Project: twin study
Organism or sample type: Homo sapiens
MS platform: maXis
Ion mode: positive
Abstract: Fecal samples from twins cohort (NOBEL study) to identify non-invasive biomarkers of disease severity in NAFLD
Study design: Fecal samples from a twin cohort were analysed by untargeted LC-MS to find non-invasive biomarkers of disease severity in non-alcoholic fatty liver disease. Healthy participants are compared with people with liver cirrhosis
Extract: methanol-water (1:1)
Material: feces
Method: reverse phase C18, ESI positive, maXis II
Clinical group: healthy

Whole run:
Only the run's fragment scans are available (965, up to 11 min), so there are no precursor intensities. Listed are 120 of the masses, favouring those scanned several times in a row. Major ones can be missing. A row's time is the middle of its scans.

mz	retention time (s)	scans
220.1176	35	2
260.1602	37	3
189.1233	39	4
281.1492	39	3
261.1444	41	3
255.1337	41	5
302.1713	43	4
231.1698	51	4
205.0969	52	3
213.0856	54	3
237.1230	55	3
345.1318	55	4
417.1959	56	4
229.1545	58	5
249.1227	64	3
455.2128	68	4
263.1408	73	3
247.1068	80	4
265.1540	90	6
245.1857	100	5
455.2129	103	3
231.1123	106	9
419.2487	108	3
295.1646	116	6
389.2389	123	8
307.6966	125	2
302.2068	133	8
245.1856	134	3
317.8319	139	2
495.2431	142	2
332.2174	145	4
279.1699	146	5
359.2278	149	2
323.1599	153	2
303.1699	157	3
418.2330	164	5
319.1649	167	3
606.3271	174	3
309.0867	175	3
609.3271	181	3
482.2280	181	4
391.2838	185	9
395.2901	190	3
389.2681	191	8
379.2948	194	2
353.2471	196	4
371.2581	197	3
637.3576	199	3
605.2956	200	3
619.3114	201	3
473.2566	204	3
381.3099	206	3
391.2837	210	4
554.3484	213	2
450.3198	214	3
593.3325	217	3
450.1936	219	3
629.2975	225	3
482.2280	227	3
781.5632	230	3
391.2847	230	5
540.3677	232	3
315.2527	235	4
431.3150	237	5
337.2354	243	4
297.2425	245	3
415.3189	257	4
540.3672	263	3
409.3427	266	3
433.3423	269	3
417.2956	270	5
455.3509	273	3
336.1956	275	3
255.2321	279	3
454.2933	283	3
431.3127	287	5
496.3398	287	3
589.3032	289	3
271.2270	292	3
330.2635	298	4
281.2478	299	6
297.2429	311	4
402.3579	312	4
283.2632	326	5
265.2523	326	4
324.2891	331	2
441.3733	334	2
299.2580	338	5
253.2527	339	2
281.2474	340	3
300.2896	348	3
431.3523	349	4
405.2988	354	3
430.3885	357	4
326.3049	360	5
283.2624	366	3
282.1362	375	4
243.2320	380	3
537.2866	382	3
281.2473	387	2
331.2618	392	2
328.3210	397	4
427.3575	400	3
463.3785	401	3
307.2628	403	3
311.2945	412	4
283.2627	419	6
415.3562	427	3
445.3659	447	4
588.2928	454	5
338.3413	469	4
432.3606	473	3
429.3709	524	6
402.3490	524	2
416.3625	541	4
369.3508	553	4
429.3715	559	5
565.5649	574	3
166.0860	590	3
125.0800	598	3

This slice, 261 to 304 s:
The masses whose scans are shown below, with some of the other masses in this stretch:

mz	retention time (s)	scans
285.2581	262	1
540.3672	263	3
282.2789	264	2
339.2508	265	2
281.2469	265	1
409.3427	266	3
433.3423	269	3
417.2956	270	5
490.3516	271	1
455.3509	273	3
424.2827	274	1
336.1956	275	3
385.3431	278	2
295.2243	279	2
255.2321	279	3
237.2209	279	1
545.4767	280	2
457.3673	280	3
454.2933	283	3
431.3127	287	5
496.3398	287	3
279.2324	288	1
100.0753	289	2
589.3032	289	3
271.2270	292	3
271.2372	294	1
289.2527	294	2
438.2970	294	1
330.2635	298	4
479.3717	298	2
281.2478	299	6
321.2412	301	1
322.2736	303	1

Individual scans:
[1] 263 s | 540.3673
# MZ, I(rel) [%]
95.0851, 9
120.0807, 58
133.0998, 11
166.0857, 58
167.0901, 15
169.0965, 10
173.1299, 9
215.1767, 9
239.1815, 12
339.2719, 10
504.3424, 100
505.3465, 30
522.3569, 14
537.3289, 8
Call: The ion is C33H50NO5+. A better scan would help confirm this.

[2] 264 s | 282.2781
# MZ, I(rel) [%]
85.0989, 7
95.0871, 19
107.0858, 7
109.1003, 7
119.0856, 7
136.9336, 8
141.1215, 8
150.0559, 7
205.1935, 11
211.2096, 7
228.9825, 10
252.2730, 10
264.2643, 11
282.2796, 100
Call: Ion formula probably C18H36NO+.

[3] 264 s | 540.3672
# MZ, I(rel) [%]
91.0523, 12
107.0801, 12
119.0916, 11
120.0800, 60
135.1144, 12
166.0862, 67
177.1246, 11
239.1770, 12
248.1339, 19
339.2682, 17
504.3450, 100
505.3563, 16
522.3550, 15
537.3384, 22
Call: C33H50NO5+; most likely C33H49NO5 as [M+H]+. No structure assigned. Confidence 0.77. Likely class: Steroids and steroid derivatives.
Candidates for C33H49NO5 [M+H]+, with the chance of each: Phenylalanine conjugated chenodeoxycholic acid, CC(CCC(=O)NC(Cc1ccccc1)C(=O)O)C1CCC2C3C(O)CC4CC(O)CCC4(C)C3CCC12C 0.20; Phe-DCA, CC(CCC(=O)NC(Cc1ccccc1)C(=O)O)C1CCC2C3CCC4CC(O)CCC4(C)C3CC(O)C12C 0.18; CC(CCC(=O)NC(CC(=O)O)c1ccccc1)C1CCC2C3C(O)CC4CC(O)CCC4(C)C3CCC12C 0.04; not listed 0.58

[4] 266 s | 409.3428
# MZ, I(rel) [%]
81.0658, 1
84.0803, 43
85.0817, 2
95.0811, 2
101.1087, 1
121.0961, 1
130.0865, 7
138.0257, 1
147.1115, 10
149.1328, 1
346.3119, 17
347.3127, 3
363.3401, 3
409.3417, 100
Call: Tentatively the lipid FA 18:2 amide of lysine (C24H44N2O3, [M+H]+). A better scan would help confirm this. Confidence 0.69.

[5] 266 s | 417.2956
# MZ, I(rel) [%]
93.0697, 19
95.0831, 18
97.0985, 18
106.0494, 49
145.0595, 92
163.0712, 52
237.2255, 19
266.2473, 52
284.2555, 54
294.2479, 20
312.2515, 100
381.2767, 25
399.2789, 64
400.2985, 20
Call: Assigned ions: 312.2515 C18H34NO3+, 266.2473 C17H32NO+, 163.0712 C5H11N2O4+, 145.0595 C5H9N2O3+. C21H41N2O6+; most likely C21H40N2O6 as [M+H]+. No structure assigned. Confidence 0.73.
Candidates for C21H40N2O6 [M+H]+, with the chance of each: CCCCCCCCCCCCCC(O)CC(=O)NCC(=O)NC(CO)C(=O)O (in silico) 0.11; CCCCCCCCCCCCCCC(O)C(=O)NCC(=O)NC(CO)C(=O)O (in silico) 0.03; not listed 0.86

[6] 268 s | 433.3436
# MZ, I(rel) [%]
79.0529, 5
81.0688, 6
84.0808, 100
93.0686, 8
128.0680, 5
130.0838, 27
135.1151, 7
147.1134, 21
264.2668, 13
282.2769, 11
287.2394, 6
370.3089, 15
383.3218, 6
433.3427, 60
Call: Ion formula probably C26H45N2O3+. Confidence 0.55.

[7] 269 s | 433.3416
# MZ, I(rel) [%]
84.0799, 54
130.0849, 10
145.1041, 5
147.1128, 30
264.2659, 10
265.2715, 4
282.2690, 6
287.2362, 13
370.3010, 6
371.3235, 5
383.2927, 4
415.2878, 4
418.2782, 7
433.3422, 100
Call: Fragment formulas: 287.2362 C20H31O+, 147.1128 C6H15N2O2+, 84.0799 C5H10N+. Tentatively the lipid FA 20:4 amide of lysine (C26H44N2O3, [M+H]+). Confidence 0.58.

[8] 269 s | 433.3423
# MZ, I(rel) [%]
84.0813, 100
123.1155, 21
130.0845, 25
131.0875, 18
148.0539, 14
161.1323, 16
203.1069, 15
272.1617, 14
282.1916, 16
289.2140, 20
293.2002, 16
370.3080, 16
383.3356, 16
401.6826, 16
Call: Ion formula probably C26H45N2O3+.

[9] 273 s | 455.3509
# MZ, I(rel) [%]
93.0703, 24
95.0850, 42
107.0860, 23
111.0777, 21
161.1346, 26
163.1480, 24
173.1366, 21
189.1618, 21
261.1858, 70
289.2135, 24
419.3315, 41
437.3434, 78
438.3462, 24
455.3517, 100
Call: The ion is C30H47O3+. A better scan would help confirm this.

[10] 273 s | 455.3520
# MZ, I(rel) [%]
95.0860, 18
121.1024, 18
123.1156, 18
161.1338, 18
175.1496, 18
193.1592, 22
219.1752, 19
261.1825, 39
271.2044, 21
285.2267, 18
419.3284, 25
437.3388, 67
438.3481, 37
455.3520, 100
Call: The ion is C30H47O3+. A better scan would help confirm this.

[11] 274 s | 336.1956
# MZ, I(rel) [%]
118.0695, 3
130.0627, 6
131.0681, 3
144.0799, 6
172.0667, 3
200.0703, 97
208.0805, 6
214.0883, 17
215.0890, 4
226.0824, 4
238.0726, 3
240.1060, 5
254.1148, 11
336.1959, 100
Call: C22H26NO2+; most likely C22H25NO2 as [M+H]+. No structure assigned. A better scan would help confirm this. Confidence 0.85.
Candidates for C22H25NO2 [M+H]+, with the chance of each: CC=CC1Oc2c(-c3ccccc3)c[nH]c(=O)c2C2C(C)CCCC12 0.41; CC=CC1Oc2c(-c3ccccc3)c[nH]c(=O)c2C2CC(C)CCC12 0.08; not listed 0.51

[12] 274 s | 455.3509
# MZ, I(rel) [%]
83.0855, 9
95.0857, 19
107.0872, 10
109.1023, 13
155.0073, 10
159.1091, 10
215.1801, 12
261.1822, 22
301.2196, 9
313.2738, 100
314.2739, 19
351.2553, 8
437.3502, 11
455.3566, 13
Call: The ion is C30H47O3+. Confidence 0.91.

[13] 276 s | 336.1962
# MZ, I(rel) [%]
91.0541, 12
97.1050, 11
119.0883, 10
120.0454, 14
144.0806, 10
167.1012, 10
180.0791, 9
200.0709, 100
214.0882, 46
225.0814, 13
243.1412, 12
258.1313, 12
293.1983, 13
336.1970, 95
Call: Ion formula probably C22H26NO2+. A better scan would help confirm this.

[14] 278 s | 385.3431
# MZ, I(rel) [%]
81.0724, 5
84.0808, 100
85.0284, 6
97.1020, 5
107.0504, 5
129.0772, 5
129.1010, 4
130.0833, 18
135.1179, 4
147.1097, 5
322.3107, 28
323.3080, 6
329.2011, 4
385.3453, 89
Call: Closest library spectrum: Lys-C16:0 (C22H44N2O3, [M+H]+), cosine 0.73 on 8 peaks; too weak to name it. Tentative formulas, best first: C22H45N2O3+, score 0.19. Low-mass fragments fit 85.0284 C4H5O2+, 84.0808 C5H10N+.

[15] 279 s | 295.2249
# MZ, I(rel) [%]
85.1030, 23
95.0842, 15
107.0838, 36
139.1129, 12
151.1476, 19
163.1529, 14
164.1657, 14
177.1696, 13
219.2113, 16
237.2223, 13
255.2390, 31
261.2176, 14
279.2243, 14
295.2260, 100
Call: Ion formula probably C18H31O3+. A better scan would help confirm this. Much of the strong signal is not assigned to this ion.

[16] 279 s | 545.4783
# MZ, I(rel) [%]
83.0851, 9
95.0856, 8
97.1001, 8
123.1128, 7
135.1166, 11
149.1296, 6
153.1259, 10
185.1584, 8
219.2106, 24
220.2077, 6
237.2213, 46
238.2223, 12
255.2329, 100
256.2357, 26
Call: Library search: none. No formula scored well. Low-mass fragments fit 135.1166 C10H15+, 95.0856 C7H11+, 83.0851 C6H11+.

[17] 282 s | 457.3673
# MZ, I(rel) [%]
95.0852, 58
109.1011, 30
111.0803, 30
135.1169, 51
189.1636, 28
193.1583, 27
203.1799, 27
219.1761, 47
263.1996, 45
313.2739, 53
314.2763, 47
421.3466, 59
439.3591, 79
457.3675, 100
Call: C30H49O3+; most likely C30H48O3 as [M+H]+. No structure assigned. Confidence 0.81.

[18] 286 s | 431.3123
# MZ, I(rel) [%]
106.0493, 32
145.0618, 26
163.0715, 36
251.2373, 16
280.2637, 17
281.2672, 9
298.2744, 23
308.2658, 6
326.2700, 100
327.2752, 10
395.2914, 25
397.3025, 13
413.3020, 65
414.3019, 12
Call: C22H43N2O6+; most likely C22H42N2O6 as [M+H]+. No structure assigned.

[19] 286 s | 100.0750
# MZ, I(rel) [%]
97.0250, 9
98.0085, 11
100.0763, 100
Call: Ion formula probably C5H10NO+.

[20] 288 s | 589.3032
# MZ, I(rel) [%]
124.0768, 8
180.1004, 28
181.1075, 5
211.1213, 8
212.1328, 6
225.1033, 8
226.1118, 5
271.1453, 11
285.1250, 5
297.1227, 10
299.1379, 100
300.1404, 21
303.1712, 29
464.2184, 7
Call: Tentatively C=CC1=C(C)C(Cc2[nH]c(Cc3[nH]c(C=C4NC(=O)C(C)=C4CC)c(C)c3CCC(=O)O)c(CCC(=O)O)c2C)NC1=O or a related isomer (C33H40N4O6, [M+H]+). Confidence 0.50.

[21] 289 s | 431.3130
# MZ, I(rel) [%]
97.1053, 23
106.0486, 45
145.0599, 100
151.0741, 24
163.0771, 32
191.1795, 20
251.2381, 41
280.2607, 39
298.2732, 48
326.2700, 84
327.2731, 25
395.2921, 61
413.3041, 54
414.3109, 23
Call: Ion formula probably C27H43O4+. A better scan would help confirm this. Much of the strong signal is not assigned to this ion.

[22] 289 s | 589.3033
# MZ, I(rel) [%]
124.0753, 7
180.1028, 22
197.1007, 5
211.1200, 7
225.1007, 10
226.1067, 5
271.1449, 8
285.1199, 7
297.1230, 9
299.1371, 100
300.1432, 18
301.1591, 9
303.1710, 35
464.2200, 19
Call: Tentatively C=CC1=C(C)C(Cc2[nH]c(Cc3[nH]c(C=C4NC(=O)C(C)=C4CC)c(C)c3CCC(=O)O)c(CCC(=O)O)c2C)NC1=O or a related isomer (C33H40N4O6, [M+H]+). Confidence 0.50. Likely class: Tetrapyrroles and derivatives.

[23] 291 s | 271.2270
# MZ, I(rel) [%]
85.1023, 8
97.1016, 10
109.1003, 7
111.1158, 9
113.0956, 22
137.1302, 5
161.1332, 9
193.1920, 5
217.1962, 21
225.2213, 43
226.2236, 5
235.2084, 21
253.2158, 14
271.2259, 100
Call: Ion formula probably C16H31O3+. A better scan would help confirm this. Confidence 0.85.
Candidates for C16H30O3 [M+H]+, with the chance of each: 10-keto palmitic acid, CCCCCCC(=O)CCCCCCCCC(=O)O 0.05; 8-Oxohexadecanoic acid, CCCCCCCCC(=O)CCCCCCC(=O)O 0.04; not listed 0.91

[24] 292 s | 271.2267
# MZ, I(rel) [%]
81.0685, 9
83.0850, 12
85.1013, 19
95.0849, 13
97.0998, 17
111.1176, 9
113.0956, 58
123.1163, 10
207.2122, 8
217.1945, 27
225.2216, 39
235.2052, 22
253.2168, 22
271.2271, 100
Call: C16H31O3+; most likely C16H30O3 as [M+H]+. No structure assigned. Confidence 0.95.
Candidates for C16H30O3 [M+H]+, with the chance of each: 10-keto palmitic acid, CCCCCCC(=O)CCCCCCCCC(=O)O 0.27; not listed 0.73

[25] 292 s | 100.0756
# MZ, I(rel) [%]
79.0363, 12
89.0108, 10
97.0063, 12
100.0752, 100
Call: The ion is C5H10NO+.

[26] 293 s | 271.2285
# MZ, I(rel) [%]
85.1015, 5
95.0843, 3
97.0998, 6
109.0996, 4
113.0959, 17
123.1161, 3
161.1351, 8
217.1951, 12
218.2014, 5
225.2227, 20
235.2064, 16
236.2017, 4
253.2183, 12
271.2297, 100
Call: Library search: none. No formula scored well. Neutral losses: H2O to 253.2183, 2 H2O to 235.2064, CH2O2 to 225.2227. Low-mass fragments fit 113.0959 C7H13O+, 85.1015 C6H13+.

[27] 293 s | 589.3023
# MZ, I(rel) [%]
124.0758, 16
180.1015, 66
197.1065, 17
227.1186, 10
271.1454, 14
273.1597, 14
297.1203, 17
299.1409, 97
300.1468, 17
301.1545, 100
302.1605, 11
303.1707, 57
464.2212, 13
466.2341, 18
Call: C33H41N4O6+; most likely C33H40N4O6 as [M+H]+. No structure assigned. Confidence 0.87.

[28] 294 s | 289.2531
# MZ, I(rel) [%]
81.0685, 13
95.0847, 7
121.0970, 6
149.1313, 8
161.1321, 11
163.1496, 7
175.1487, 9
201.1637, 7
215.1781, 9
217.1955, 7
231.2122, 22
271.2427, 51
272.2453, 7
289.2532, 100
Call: The ion is C20H33O+.

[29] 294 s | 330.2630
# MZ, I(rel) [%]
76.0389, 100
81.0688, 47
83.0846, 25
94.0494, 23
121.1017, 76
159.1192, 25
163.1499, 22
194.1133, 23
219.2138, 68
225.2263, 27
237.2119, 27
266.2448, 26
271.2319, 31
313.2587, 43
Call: Fragments: 121.1017 C9H13+, 83.0846 C6H11+, 81.0688 C6H9+, 76.0389 C2H6NO2+. The ion is C18H36NO4+.

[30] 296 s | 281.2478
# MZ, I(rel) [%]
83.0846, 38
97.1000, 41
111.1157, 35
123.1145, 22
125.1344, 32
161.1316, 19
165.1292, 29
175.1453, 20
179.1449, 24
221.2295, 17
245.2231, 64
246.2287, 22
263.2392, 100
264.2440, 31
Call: The ion is C18H33O2+. A better scan would help confirm this.

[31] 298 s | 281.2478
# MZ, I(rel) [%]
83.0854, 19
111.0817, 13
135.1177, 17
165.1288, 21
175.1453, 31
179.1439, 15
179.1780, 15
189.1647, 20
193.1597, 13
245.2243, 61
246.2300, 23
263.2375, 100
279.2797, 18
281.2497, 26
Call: The ion is C18H33O2+.

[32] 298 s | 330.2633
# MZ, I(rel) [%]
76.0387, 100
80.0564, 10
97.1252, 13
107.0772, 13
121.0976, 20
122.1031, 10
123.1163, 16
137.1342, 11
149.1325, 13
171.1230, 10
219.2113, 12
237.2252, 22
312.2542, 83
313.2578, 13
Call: The ion is C18H36NO4+. A better scan would help confirm this.

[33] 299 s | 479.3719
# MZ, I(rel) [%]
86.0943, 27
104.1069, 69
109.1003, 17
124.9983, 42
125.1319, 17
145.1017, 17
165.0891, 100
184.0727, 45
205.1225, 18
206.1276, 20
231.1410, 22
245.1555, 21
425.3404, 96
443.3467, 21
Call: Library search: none. No formula scored well. Neutral losses: 3 H2O to 425.3404. Low-mass fragments fit 125.1319 C9H17+, 109.1003 C8H13+, 104.1069 C5H14NO+.

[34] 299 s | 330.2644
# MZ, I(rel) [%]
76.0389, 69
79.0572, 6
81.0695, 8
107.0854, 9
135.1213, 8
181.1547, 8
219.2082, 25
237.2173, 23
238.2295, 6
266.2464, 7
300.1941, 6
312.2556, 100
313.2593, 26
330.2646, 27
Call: The ion is C18H36NO4+. A better scan would help confirm this.

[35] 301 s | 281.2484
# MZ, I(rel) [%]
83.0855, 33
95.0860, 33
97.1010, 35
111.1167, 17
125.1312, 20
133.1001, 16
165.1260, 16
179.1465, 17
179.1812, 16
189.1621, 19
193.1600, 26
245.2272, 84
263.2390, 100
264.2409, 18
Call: The ion is C18H33O2+. A better scan would help confirm this.

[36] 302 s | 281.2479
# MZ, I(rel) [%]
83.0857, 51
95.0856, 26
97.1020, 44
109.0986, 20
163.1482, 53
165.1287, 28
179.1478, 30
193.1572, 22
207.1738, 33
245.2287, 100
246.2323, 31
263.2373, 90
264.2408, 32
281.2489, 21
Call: The ion is C18H33O2+.

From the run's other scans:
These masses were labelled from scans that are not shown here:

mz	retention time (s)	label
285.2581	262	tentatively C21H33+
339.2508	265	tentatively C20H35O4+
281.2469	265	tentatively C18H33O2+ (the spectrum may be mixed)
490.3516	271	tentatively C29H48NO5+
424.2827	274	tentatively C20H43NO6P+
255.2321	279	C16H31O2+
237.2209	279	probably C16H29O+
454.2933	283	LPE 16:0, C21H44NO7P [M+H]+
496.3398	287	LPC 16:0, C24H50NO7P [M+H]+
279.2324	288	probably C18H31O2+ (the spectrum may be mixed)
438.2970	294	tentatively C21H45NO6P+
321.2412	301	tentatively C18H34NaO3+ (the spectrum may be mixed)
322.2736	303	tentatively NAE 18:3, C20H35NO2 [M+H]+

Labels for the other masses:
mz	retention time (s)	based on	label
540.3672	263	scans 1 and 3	probably C33H49NO5 [M+H]+
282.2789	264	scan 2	tentatively C18H36NO+
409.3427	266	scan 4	tentatively FA 18:2 amide of lysine, C24H44N2O3 [M+H]+
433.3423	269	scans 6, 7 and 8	tentatively FA 20:4 amide of lysine, C26H44N2O3 [M+H]+
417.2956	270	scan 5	probably C21H40N2O6 [M+H]+
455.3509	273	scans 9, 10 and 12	probably C30H47O3+
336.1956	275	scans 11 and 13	probably C22H25NO2 [M+H]+
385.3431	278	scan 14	no label
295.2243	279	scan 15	tentatively C18H31O3+ (the spectrum may be mixed)
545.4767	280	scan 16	no label
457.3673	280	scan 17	probably C30H48O3 [M+H]+
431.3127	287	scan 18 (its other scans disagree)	probably C22H42N2O6 [M+H]+
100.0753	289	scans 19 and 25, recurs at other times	tentatively C5H10NO+ (perhaps background, or a peak's tail)
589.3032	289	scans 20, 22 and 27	tentatively C=CC1=C(C)C(Cc2[nH]c(Cc3[nH]c(C=C4NC(=O)C(C)=C4CC)c(C)c3CCC(=O)O)c(CCC(=O)O)c2C)NC1=O or an isomer, C33H40N4O6 [M+H]+
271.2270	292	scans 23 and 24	probably C16H30O3 [M+H]+
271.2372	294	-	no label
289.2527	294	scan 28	probably C20H33O+
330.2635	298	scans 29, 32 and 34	probably C18H36NO4+
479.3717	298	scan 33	no label
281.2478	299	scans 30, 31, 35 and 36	probably C18H33O2+